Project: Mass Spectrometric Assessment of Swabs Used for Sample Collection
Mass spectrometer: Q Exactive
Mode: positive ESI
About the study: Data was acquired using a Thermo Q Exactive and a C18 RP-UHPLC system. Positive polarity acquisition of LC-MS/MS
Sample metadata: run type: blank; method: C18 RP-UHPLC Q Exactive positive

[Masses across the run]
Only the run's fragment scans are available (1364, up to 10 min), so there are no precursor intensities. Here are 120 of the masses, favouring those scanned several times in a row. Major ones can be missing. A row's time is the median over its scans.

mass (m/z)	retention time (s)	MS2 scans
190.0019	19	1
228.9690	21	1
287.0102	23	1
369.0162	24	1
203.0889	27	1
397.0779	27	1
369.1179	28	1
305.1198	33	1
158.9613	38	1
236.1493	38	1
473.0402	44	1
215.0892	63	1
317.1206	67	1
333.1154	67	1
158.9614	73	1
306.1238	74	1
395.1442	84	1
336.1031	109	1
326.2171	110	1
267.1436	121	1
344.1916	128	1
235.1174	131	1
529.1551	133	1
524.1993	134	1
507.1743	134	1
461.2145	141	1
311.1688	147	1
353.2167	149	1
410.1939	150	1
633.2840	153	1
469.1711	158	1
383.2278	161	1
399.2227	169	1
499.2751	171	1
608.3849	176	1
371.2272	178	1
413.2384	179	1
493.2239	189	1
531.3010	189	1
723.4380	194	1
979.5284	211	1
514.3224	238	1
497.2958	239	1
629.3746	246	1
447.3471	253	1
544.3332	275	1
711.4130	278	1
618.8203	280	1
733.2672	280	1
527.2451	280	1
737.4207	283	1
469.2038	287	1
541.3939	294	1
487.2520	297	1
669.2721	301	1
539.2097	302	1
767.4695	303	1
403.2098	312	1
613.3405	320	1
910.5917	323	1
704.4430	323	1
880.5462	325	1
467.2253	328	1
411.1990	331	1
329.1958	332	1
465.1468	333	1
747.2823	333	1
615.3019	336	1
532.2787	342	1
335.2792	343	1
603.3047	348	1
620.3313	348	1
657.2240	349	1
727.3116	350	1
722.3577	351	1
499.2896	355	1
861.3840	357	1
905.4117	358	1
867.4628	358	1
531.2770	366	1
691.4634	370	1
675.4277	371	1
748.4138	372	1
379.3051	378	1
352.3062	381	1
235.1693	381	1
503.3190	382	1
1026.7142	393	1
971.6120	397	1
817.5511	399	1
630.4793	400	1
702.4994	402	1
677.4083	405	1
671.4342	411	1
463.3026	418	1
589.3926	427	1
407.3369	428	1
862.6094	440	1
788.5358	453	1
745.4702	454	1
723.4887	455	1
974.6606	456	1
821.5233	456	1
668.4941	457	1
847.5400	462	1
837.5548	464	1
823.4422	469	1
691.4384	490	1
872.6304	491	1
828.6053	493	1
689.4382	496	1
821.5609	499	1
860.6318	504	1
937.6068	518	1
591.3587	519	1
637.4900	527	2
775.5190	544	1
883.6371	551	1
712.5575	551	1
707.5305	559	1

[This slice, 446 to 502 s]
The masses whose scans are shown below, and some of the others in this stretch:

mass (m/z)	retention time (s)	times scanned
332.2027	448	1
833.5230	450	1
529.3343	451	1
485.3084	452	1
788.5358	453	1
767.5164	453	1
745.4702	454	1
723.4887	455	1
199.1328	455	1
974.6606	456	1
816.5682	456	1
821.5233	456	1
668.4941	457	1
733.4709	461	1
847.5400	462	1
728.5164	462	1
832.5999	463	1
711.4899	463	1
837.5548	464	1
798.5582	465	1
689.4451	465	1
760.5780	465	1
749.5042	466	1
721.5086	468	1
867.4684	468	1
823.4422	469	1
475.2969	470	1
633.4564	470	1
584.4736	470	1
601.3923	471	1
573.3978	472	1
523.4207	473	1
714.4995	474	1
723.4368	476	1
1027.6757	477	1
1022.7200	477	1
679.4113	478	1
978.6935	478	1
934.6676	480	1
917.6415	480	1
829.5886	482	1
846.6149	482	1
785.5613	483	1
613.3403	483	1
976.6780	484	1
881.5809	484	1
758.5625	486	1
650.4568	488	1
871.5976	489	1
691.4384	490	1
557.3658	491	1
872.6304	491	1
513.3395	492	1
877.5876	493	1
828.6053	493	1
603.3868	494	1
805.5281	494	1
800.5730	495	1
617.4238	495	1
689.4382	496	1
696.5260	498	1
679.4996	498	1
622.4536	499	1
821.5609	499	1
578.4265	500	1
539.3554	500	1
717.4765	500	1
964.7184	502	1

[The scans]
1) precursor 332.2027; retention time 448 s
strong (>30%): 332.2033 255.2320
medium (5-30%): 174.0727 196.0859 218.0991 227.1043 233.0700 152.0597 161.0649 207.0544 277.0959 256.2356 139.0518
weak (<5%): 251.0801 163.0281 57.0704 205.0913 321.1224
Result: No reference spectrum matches. No formula scored well. Small ions: 57.0704 C4H9+.

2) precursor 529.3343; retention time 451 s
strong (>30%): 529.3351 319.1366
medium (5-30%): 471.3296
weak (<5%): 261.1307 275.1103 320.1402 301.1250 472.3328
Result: Likely formula C26H50O9 ([M+Na]+, ion C26H50NaO9+).
Annotated peaks: 261.1307 C10H22NaO6+ | 275.1103 C10H20NaO7+ | 319.1366 C12H24NaO8+ | 471.3296 C24H48NaO7+ loss of C2H2O2 | 529.3351 C26H50NaO9+ (precursor)
Chance of each structure for C26H50O9 [M+Na]+: CCCCCCCCCCCCCC(=O)OCCOCCOCCOCCOCCOCC(=O)O (in silico) (0.21) | not listed (0.79)

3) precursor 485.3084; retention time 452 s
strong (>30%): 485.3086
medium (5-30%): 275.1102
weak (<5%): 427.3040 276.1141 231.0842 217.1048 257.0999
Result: Likely formula C24H46O8 ([M+Na]+, ion C24H46NaO8+). Class: Carboxylic acids and derivatives.
Annotated peaks: 275.1102 C10H20NaO7+ | 427.3040 C22H44NaO6+ loss of C2H2O2 | 485.3086 C24H46NaO8+ (precursor)
Chance of each structure for C24H46O8 [M+Na]+: CCCCCCCCCCCCCC(=O)OCCOCCOCCOCCOCC(=O)O (in silico) (0.21) | not listed (0.79)

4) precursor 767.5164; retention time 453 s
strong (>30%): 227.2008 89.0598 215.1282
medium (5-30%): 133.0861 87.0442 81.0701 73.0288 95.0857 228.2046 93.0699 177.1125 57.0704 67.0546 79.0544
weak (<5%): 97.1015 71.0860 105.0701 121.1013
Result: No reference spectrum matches. No formula scored well. Small ions: 95.0857 C7H11+, 93.0699 C7H9+, 89.0598 C4H9O2+, 87.0442 C4H7O2+, 81.0701 C6H9+, 79.0544 C6H7+, 73.0288 C3H5O2+, 67.0546 C5H7+, 57.0704 C4H9+. Commonly read as 89.0598 (polyethylene glycol unit), though other structures fit.

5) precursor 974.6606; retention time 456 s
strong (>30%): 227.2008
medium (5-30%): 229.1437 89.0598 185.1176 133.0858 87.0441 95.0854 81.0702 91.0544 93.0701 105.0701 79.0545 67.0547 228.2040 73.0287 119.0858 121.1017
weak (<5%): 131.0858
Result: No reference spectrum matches. No formula scored well. Small ions: 121.1017 C9H13+, 119.0858 C9H11+, 105.0701 C8H9+, 95.0854 C7H11+, 93.0701 C7H9+, 91.0544 C7H7+, 89.0598 C4H9O2+, 87.0441 C4H7O2+, 81.0702 C6H9+, 79.0545 C6H7+, 73.0287 C3H5O2+, 67.0547 C5H7+. Commonly read as 89.0598 (polyethylene glycol unit), though other structures fit.

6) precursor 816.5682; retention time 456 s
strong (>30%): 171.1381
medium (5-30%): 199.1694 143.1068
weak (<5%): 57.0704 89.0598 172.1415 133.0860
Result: Likely formula C40H78O15 ([M+NH4]+, ion C40H82NO15+).
Annotated peaks: 57.0704 C4H9+ | 89.0598 C4H9O2+ | 143.1068 C8H15O2+ | 171.1381 C10H19O2+ | 199.1694 C12H23O2+
Chance of each structure for C40H78O15 [M+NH4]+: CCCCCCCC(=O)OCCOCCOCCOCCOCCOCCOCCOCCOCCOCCOCCOCCOC(=O)CCCCCCC (0.43) | CCCCCCCCCC(=O)OCCOCCOCCOCCOCCOCCOCCOCCOCCOCCOCCOCCOC(=O)CCCCC (0.12) | CCCCC(CC)C(=O)OCCOCCOCCOCCOCCOCCOCCOCCOCCOCCOCCOCCOC(=O)C(CC)CCCC (0.11) | CCCCCCCC(=O)OCCOCCOCCOCCOCCOCCOCCOCCOCCOCCOCCOCCOC(=O)C(CC)CCCC (0.09) | not listed (0.25)

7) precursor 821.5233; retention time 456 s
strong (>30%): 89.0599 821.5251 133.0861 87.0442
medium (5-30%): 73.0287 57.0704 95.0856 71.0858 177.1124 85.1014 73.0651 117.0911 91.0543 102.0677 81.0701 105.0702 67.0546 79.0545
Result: Appears at about the same time as scan 6, and together they fit one molecule, C40H78O15, as [M+NH4]+ there and [M+Na]+ here. [M+Na]+ of C40H78O15; a weak lead is CCCCCCCC(=O)OCCOCCOCCOCCOCCOCCOCCOCCOCCOCCOCCOCCOC(=O)CCCCCCC or something close to it. This ion alone may not settle the call.
Annotated peaks: 57.0704 C4H9+ | 67.0546 C5H7+ | 71.0858 C5H11+ | 73.0287 C3H5O2+ | 73.0651 C4H9O+ | 79.0545 C6H7+ | 81.0701 C6H9+ | 85.1014 C6H13+ | 87.0442 C4H7O2+ | 89.0599 C4H9O2+ | 91.0543 C7H7+ | 95.0856 C7H11+ | 105.0702 C8H9+ | 117.0911 C6H13O2+ | 821.5251 C40H78NaO15+ (precursor)

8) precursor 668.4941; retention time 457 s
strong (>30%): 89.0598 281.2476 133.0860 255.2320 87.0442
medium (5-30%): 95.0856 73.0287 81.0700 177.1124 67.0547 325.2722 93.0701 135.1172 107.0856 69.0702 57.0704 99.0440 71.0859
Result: Likely formula C34H66O11 ([M+NH4]+, ion C34H70NO11+).
Annotated peaks: 57.0704 C4H9+ | 67.0547 C5H7+ | 69.0702 C5H9+ | 71.0859 C5H11+ | 73.0287 C3H5O2+ | 81.0700 C6H9+ | 87.0442 C4H7O2+ | 89.0598 C4H9O2+ | 93.0701 C7H9+ | 95.0856 C7H11+ | 99.0440 C5H7O2+ | 107.0856 C8H11+ | 135.1172 C10H15+ | 255.2320 C16H31O2+ | 281.2476 C18H33O2+

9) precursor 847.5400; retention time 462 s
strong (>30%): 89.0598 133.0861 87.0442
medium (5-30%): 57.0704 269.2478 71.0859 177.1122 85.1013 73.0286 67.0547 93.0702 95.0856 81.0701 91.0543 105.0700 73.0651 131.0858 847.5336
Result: Likely formula C42H80O15 ([M+Na]+, ion C42H80NaO15+). This ion alone may not settle the call.
Annotated peaks: 57.0704 C4H9+ | 67.0547 C5H7+ | 71.0859 C5H11+ | 73.0286 C3H5O2+ | 73.0651 C4H9O+ | 81.0701 C6H9+ | 85.1013 C6H13+ | 87.0442 C4H7O2+ | 89.0598 C4H9O2+ | 91.0543 C7H7+ | 93.0702 C7H9+ | 95.0856 C7H11+ | 105.0700 C8H9+ | 131.0858 C10H11+ | 269.2478 C17H33O2+ | 847.5336 C42H80NaO15+ (precursor)

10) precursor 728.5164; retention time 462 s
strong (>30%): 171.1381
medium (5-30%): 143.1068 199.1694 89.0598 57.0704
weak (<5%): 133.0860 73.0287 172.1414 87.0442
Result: Likely formula C36H70O13 ([M+NH4]+, ion C36H74NO13+).
Annotated peaks: 57.0704 C4H9+ | 73.0287 C3H5O2+ | 89.0598 C4H9O2+ | 143.1068 C8H15O2+ | 171.1381 C10H19O2+ | 199.1694 C12H23O2+
Chance of each structure for C36H70O13 [M+NH4]+: CCCCCCCC(=O)OCCOCCOCCOCCOCCOCCOCCOCCOCCOCCOC(=O)CCCCCCC (0.45) | CCCCCCCC(=O)OCCOCCOCCOCCOCCOCCOCCOCCOCCOCCOC(=O)C(CC)CCCC (0.15) | CCCCC(CC)C(=O)OCCOCCOCCOCCOCCOCCOCCOCCOCCOCCOC(=O)C(CC)CCCC (0.04) | not listed (0.36)

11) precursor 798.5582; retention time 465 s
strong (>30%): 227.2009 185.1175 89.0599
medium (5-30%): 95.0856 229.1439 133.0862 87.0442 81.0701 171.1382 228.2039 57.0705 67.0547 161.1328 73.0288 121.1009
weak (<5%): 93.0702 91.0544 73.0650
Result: Likely formula C40H76O14 ([M+NH4]+, ion C40H80NO14+).
Annotated peaks: 57.0705 C4H9+ | 67.0547 C5H7+ | 73.0288 C3H5O2+ | 73.0650 C4H9O+ | 81.0701 C6H9+ | 87.0442 C4H7O2+ | 89.0599 C4H9O2+ | 91.0544 C7H7+ | 93.0702 C7H9+ | 95.0856 C7H11+ | 121.1009 C9H13+ | 161.1328 C12H17+ | 171.1382 C10H19O2+ | 185.1175 C10H17O3+ | 227.2009 C14H27O2+ | 229.1439 C12H21O4+
Chance of each structure for C40H76O14 [M+NH4]+: CCCCCCCCCCCC(=O)OCCOCCOCCOCCOCCOCCOCCOCCOCCOC(=O)CCCCCCCCC(=O)O (in silico) (0.15) | not listed (0.85)

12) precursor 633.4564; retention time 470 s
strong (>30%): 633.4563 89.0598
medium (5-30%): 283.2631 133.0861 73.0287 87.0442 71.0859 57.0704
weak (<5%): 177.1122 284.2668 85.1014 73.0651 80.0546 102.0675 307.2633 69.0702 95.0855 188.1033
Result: Likely formula C32H66O10 ([M+Na]+, ion C32H66NaO10+). Class: Organooxygen compounds. This ion alone may not settle the call.
Annotated peaks: 57.0704 C4H9+ | 69.0702 C5H9+ | 71.0859 C5H11+ | 73.0287 C3H5O2+ | 73.0651 C4H9O+ | 85.1014 C6H13+ | 87.0442 C4H7O2+ | 89.0598 C4H9O2+ | 95.0855 C7H11+ | 283.2631 C18H35O2+ | 307.2633 C20H35O2+ | 633.4563 C32H66NaO10+ (precursor)

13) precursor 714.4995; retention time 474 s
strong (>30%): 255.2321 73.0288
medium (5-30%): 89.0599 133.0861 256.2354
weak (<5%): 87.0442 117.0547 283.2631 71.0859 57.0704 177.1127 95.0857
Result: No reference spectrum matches. Candidate ion formulas, none certain: C35H72NO13+ 0.54. Top candidate: [M+NH4]+ of C35H68O13. If C35H72NO13+: fragments: 255.2321 C16H31O2+, 89.0599 C4H9O2+, 87.0442 C4H7O2+, 73.0288 C3H5O2+.

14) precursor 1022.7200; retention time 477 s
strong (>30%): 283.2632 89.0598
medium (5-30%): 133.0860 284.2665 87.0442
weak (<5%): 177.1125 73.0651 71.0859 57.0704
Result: Likely formula C50H100O19 ([M+NH4]+, ion C50H104NO19+).
Annotated peaks: 87.0442 C4H7O2+ | 89.0598 C4H9O2+ | 283.2632 C18H35O2+
Chance of each structure for C50H100O19 [M+NH4]+: CCCCCCCCCCCCCCCC(=O)OCCOCCOCCOCCOCCOCCOCCOCCOCCOCCOCCOCCOCCOCCOCCOCCOCCO (in silico) (0.18) | not listed (0.82)

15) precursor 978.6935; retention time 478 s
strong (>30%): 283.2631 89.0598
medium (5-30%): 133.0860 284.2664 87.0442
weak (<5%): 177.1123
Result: Likely formula C48H96O18 ([M+NH4]+, ion C48H100NO18+).
Annotated peaks: 87.0442 C4H7O2+ | 89.0598 C4H9O2+ | 283.2631 C18H35O2+
Chance of each structure for C48H96O18 [M+NH4]+: CCCCCCCCCCCCCCCC(=O)OCCOCCOCCOCCOCCOCCOCCOCCOCCOCCOCCOCCOCCOCCOCCOCCO (in silico) (0.22) | not listed (0.78)

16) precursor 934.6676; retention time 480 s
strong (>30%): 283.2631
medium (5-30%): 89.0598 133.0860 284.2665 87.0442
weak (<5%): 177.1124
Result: [M+NH4]+ of C46H92O17; probably CCCCCCCCCCCCCCCC(=O)OCCOCCOCCOCCOCCOCCOCCOCCOCCOCCOCCOCCOCCOCCOCCO or a near isomer. Class: Fatty Acyls.
Annotated peaks: 87.0442 C4H7O2+ | 89.0598 C4H9O2+ | 283.2631 C18H35O2+

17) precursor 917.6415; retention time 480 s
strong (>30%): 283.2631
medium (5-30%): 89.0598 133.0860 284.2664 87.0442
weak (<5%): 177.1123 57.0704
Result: Comes out with scan 16, and together they fit one molecule, C46H92O17, as [M+NH4]+ there and [M+H]+ here. The ion is then C46H93O17+.
Annotated peaks: 87.0442 C4H7O2+ | 89.0598 C4H9O2+ | 283.2631 C18H35O2+

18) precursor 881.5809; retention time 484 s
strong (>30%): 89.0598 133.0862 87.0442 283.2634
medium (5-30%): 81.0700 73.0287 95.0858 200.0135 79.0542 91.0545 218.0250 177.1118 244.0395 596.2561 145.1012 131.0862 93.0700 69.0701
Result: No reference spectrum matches. No formula scored well. Small ions: 145.1012 C11H13+, 131.0862 C10H11+, 95.0858 C7H11+, 93.0700 C7H9+, 91.0545 C7H7+, 89.0598 C4H9O2+, 87.0442 C4H7O2+, 81.0700 C6H9+, 79.0542 C6H7+, 73.0287 C3H5O2+, 69.0701 C5H9+. Commonly read as 89.0598 (polyethylene glycol unit), though other structures fit.

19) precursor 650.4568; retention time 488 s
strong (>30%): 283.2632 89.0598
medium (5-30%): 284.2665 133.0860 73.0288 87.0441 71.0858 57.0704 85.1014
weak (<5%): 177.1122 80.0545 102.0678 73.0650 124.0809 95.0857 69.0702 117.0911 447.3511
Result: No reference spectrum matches. No formula scored well. Small ions: 89.0598 C4H9O2+, 87.0441 C4H7O2+, 85.1014 C6H13+, 73.0288 C3H5O2+, 71.0858 C5H11+, 57.0704 C4H9+. Commonly read as 89.0598 (polyethylene glycol unit), though other structures fit.

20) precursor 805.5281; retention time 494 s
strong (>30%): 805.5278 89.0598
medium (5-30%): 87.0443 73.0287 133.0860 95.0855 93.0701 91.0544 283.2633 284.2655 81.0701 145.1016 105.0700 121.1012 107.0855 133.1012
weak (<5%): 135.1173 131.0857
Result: [M+Na]+ of C40H78O14; a weak lead is CCCCCCCCCCCC(=O)OCCOCCOCCOCCOCCOCCOCCOCCOCCOCCOCCOC(=O)CCCCC or something close to it. This ion alone may not settle the call.
Annotated peaks: 73.0287 C3H5O2+ | 81.0701 C6H9+ | 87.0443 C4H7O2+ | 89.0598 C4H9O2+ | 91.0544 C7H7+ | 93.0701 C7H9+ | 95.0855 C7H11+ | 105.0700 C8H9+ | 107.0855 C8H11+ | 121.1012 C9H13+ | 131.0857 C10H11+ | 135.1173 C10H15+ | 145.1016 C11H13+ | 283.2633 C18H35O2+ | 805.5278 C40H78NaO14+ (precursor)

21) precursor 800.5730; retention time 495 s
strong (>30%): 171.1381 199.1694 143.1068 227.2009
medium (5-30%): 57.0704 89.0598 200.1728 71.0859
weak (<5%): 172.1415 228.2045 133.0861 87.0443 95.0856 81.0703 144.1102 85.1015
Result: Appears at about the same time as scan 20, and together they fit one molecule, C40H78O14, as [M+Na]+ there and [M+NH4]+ here. The ion is then C40H82NO14+.
Annotated peaks: 57.0704 C4H9+ | 71.0859 C5H11+ | 89.0598 C4H9O2+ | 143.1068 C8H15O2+ | 171.1381 C10H19O2+ | 199.1694 C12H23O2+ | 227.2009 C14H27O2+
Chance of each structure for C40H78O14 [M+NH4]+: CCCCCCCCCC(=O)OCCOCCOCCOCCOCCOCCOCCOCCOCCOCCOCCOC(=O)CCCCCCC (0.47) | CCCCCCCCCCCC(=O)OCCOCCOCCOCCOCCOCCOCCOCCOCCOCCOCCOC(=O)CCCCC (0.18) | CCCCCCCCCC(=O)OCCOCCOCCOCCOCCOCCOCCOCCOCCOCCOCCOC(=O)C(CC)CCCC (0.08) | not listed (0.27)

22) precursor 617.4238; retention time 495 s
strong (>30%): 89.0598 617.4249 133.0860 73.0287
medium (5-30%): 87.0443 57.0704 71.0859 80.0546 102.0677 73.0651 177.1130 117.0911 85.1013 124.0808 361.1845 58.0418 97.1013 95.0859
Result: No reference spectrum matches. Candidate ion formulas, none certain: C31H62NaO10+ 0.14. Small ions: 117.0911 C6H13O2+, 97.1013 C7H13+, 95.0859 C7H11+, 89.0598 C4H9O2+, 87.0443 C4H7O2+, 85.1013 C6H13+, 73.0651 C4H9O+, 73.0287 C3H5O2+, 71.0859 C5H11+, 57.0704 C4H9+. Commonly read as 89.0598 (polyethylene glycol unit), though other structures fit.

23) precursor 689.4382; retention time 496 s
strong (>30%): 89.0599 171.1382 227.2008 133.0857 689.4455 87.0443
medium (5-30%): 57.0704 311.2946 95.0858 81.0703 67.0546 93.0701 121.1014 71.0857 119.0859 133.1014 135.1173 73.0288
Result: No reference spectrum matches. Candidate ion formulas, none certain: C36H66O10P+ 0.56; C38H61N2O9+ 0.10. Top candidate: [M+H]+ of C36H65O10P. If C36H66O10P+: fragment formulas: 311.2946 C20H39O2+, 227.2008 C14H27O2+, 171.1382 C10H19O2+, 135.1173 C10H15+, 121.1014 C9H13+, 119.0859 C9H11+, 95.0858 C7H11+, 93.0701 C7H9+, 87.0443 C4H7O2+, 81.0703 C6H9+, 73.0288 C3H5O2+, 71.0857 C5H11+, 67.0546 C5H7+, 57.0704 C4H9+.

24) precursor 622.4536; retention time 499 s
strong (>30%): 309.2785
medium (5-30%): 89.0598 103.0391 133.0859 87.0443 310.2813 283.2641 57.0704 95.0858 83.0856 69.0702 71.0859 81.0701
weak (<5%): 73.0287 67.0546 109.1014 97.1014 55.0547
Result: [M+NH4]+ of C32H60O10; a weak lead is Tween 80, CCCCCCCCC=CCCCCCCCC(=O)OCCOCC(OCCO)C1OCC(OCCO)C1OCCO or something close to it.
Annotated peaks: 57.0704 C4H9+ | 67.0546 C5H7+ | 69.0702 C5H9+ | 71.0859 C5H11+ | 73.0287 C3H5O2+ | 81.0701 C6H9+ | 83.0856 C6H11+ | 87.0443 C4H7O2+ | 89.0598 C4H9O2+ | 95.0858 C7H11+ | 103.0391 C4H7O3+ | 283.2641 C18H35O2+ | 309.2785 C20H37O2+
Chance of each structure for C32H60O10 [M+NH4]+: Tween 80, CCCCCCCCC=CCCCCCCCC(=O)OCCOCC(OCCO)C1OCC(OCCO)C1OCCO (0.18) | not listed (0.82)

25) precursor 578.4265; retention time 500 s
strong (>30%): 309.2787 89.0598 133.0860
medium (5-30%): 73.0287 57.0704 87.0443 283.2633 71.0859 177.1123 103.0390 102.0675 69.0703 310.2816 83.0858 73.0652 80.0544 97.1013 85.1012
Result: Ion formula probably C30H60NO9+.
Annotated peaks: 57.0704 C4H9+ | 69.0703 C5H9+ | 71.0859 C5H11+ | 73.0287 C3H5O2+ | 73.0652 C4H9O+ | 83.0858 C6H11+ | 85.1012 C6H13+ | 87.0443 C4H7O2+ | 89.0598 C4H9O2+ | 97.1013 C7H13+ | 103.0390 C4H7O3+ | 283.2633 C18H35O2+ | 309.2787 C20H37O2+
Chance of each structure for C30H56O9 [M+NH4]+: CCCCCCCCC=CCCCCCCCC(=O)OCCOCCOCCOCCOCCOCC(=O)O (in silico) (0.12) | not listed (0.88)

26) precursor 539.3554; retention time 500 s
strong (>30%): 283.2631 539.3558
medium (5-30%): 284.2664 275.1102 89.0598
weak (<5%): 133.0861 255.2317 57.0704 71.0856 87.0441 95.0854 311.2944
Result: Likely formula C28H52O8 ([M+Na]+, ion C28H52NaO8+).
Annotated peaks: 275.1102 C10H20NaO7+ | 283.2631 C18H35O2+ | 539.3558 C28H52NaO8+ (precursor)
Chance of each structure for C28H52O8 [M+Na]+: CCCCCCCCC=CCCCCCCCC(=O)OCCOCCOCCOCCOCC(=O)O (in silico) (0.19) | not listed (0.81)

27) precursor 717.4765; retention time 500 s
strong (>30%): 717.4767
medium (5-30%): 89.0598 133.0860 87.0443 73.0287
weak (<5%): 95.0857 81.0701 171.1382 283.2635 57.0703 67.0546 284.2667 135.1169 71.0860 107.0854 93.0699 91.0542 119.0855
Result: Tentatively CCCCCCCCCC(=O)OCCOCCOCCOCCOCCOCCOCCOCCOCCOC(=O)CCCCCCC (C36H70O12, [M+Na]+). This ion alone may not settle the call.
Annotated peaks: 57.0703 C4H9+ | 67.0546 C5H7+ | 71.0860 C5H11+ | 73.0287 C3H5O2+ | 81.0701 C6H9+ | 87.0443 C4H7O2+ | 89.0598 C4H9O2+ | 91.0542 C7H7+ | 93.0699 C7H9+ | 95.0857 C7H11+ | 107.0854 C8H11+ | 119.0855 C9H11+ | 135.1169 C10H15+ | 171.1382 C10H19O2+ | 283.2635 C18H35O2+ | 717.4767 C36H70NaO12+ (precursor)

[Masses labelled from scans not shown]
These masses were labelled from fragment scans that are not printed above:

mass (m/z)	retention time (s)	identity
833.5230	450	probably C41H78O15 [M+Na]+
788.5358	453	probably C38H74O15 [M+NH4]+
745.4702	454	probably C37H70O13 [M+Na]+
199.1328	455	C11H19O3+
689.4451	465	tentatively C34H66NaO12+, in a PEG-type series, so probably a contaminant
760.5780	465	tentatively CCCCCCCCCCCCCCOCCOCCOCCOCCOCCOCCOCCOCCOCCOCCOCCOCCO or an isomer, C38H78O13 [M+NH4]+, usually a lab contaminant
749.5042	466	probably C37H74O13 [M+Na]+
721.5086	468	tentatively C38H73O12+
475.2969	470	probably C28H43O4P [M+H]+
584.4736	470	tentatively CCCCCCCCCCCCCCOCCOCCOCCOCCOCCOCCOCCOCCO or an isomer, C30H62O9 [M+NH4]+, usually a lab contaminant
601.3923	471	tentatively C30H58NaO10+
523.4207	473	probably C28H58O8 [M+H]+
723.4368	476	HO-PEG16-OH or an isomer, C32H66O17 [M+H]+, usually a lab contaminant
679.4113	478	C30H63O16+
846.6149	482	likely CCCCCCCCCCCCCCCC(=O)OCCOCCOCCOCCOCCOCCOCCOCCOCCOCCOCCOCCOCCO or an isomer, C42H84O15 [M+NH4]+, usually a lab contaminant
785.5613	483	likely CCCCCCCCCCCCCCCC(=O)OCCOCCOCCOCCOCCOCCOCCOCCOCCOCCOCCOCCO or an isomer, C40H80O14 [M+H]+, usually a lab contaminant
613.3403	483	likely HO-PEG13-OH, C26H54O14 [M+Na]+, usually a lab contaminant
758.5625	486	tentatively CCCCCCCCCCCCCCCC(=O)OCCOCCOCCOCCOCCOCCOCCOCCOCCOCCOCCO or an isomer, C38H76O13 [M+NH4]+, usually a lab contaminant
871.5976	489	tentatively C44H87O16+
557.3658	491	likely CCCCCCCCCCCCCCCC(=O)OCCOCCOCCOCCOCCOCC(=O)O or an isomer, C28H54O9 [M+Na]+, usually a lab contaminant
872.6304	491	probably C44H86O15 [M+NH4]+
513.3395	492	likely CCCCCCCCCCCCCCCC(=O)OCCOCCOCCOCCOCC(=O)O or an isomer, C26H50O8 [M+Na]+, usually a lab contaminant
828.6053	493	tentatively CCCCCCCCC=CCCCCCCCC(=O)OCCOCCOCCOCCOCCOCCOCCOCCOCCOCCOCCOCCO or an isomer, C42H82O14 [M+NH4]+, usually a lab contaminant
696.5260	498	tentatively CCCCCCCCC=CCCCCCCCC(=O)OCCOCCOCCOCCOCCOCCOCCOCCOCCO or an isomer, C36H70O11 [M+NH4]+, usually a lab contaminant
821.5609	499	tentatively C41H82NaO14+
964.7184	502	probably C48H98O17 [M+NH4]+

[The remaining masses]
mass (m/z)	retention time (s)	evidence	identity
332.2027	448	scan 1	unknown
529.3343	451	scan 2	probably C26H50O9 [M+Na]+
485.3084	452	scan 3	probably C24H46O8 [M+Na]+
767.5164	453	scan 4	unknown
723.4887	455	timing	probably [M+H]+ of the molecule that gives 745.4702 (C37H70O13)
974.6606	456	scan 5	unknown
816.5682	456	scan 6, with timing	probably [M+NH4]+ of the molecule that gives 821.5233 (C40H78O15), usually a lab contaminant
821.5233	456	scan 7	tentatively CCCCCCCC(=O)OCCOCCOCCOCCOCCOCCOCCOCCOCCOCCOCCOCCOC(=O)CCCCCCC or an isomer, C40H78O15 [M+Na]+, usually a lab contaminant
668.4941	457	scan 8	probably C34H66O11 [M+NH4]+
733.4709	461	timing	probably [M+Na]+ of the molecule that gives 728.5164 (C36H70O13)
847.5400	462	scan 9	probably C42H80O15 [M+Na]+
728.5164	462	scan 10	probably C36H70O13 [M+NH4]+
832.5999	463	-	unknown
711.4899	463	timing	probably [M+H]+ of the molecule that gives 728.5164 (C36H70O13)
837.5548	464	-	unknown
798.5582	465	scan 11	probably C40H76O14 [M+NH4]+
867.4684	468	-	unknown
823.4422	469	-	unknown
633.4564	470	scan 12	probably C32H66O10 [M+Na]+
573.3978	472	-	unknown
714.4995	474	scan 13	unknown
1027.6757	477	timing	probably [M+Na]+ of the molecule that gives 1022.7200 (C50H100O19), in a PEG-type series, so probably a contaminant
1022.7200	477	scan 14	probably C50H100O19 [M+NH4]+, in a PEG-type series, so probably a contaminant
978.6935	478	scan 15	probably C48H96O18 [M+NH4]+, in a PEG-type series, so probably a contaminant
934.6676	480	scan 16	likely CCCCCCCCCCCCCCCC(=O)OCCOCCOCCOCCOCCOCCOCCOCCOCCOCCOCCOCCOCCOCCOCCO or an isomer, C46H92O17 [M+NH4]+, usually a lab contaminant
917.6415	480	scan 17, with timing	probably [M+H]+ of the molecule that gives 934.6676 (C46H92O17), usually a lab contaminant
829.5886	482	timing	probably [M+H]+ of the molecule that gives 846.6149 (C42H84O15), usually a lab contaminant
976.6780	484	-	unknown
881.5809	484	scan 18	unknown
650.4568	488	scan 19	unknown
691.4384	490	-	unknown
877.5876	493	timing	probably [M+Na]+ of the molecule that gives 872.6304 (C44H86O15)
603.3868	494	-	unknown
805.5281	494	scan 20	tentatively CCCCCCCCCCCC(=O)OCCOCCOCCOCCOCCOCCOCCOCCOCCOCCOCCOC(=O)CCCCC or an isomer, C40H78O14 [M+Na]+, usually a lab contaminant
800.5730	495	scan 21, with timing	probably [M+NH4]+ of the molecule that gives 805.5281 (C40H78O14), usually a lab contaminant
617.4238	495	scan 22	unknown
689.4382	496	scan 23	unknown
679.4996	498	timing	probably [M+H]+ of the molecule that gives 696.5260 (C36H70O11), usually a lab contaminant
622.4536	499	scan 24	tentatively Tween 80 or an isomer, C32H60O10 [M+NH4]+, usually a lab contaminant
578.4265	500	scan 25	tentatively C30H60NO9+
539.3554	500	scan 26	probably C28H52O8 [M+Na]+
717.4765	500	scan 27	tentatively CCCCCCCCCC(=O)OCCOCCOCCOCCOCCOCCOCCOCCOCCOC(=O)CCCCCCC, C36H70O12 [M+Na]+, usually a lab contaminant

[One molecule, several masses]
- At 454 s, 2 masses probably come from one molecule, C37H70O13: 745.4702 [M+Na]+ and 723.4887 [M+H]+.
- At 456 s, 2 masses probably come from one molecule, tentatively CCCCCCCC(=O)OCCOCCOCCOCCOCCOCCOCCOCCOCCOCCOCCOCCOC(=O)CCCCCCC or an isomer (C40H78O15), usually a lab contaminant: 821.5233 [M+Na]+ and 816.5682 [M+NH4]+.
- At 462 s, 3 masses probably come from one molecule, C36H70O13: 728.5164 [M+NH4]+, 711.4899 [M+H]+ and 733.4709 [M+Na]+.
- At 477 s, 2 masses probably come from one molecule, C50H100O19, in a PEG-type series, so probably a contaminant: 1022.7200 [M+NH4]+ and 1027.6757 [M+Na]+.
- At 480 s, 2 masses probably come from one molecule, likely CCCCCCCCCCCCCCCC(=O)OCCOCCOCCOCCOCCOCCOCCOCCOCCOCCOCCOCCOCCOCCOCCO or an isomer (C46H92O17), usually a lab contaminant: 934.6676 [M+NH4]+ and 917.6415 [M+H]+.
- At 482 s, 2 masses probably come from one molecule, likely CCCCCCCCCCCCCCCC(=O)OCCOCCOCCOCCOCCOCCOCCOCCOCCOCCOCCOCCOCCO or an isomer (C42H84O15), usually a lab contaminant: 846.6149 [M+NH4]+ and 829.5886 [M+H]+.
- At 491 s, 2 masses probably come from one molecule, C44H86O15: 872.6304 [M+NH4]+ and 877.5876 [M+Na]+.
- At 494 s, 2 masses probably come from one molecule, tentatively CCCCCCCCCCCC(=O)OCCOCCOCCOCCOCCOCCOCCOCCOCCOCCOCCOC(=O)CCCCC or an isomer (C40H78O14), usually a lab contaminant: 805.5281 [M+Na]+ and 800.5730 [M+NH4]+.
- At 498 s, 2 masses probably come from one molecule, tentatively CCCCCCCCC=CCCCCCCCC(=O)OCCOCCOCCOCCOCCOCCOCCOCCOCCO or an isomer (C36H70O11), usually a lab contaminant: 696.5260 [M+NH4]+ and 679.4996 [M+H]+.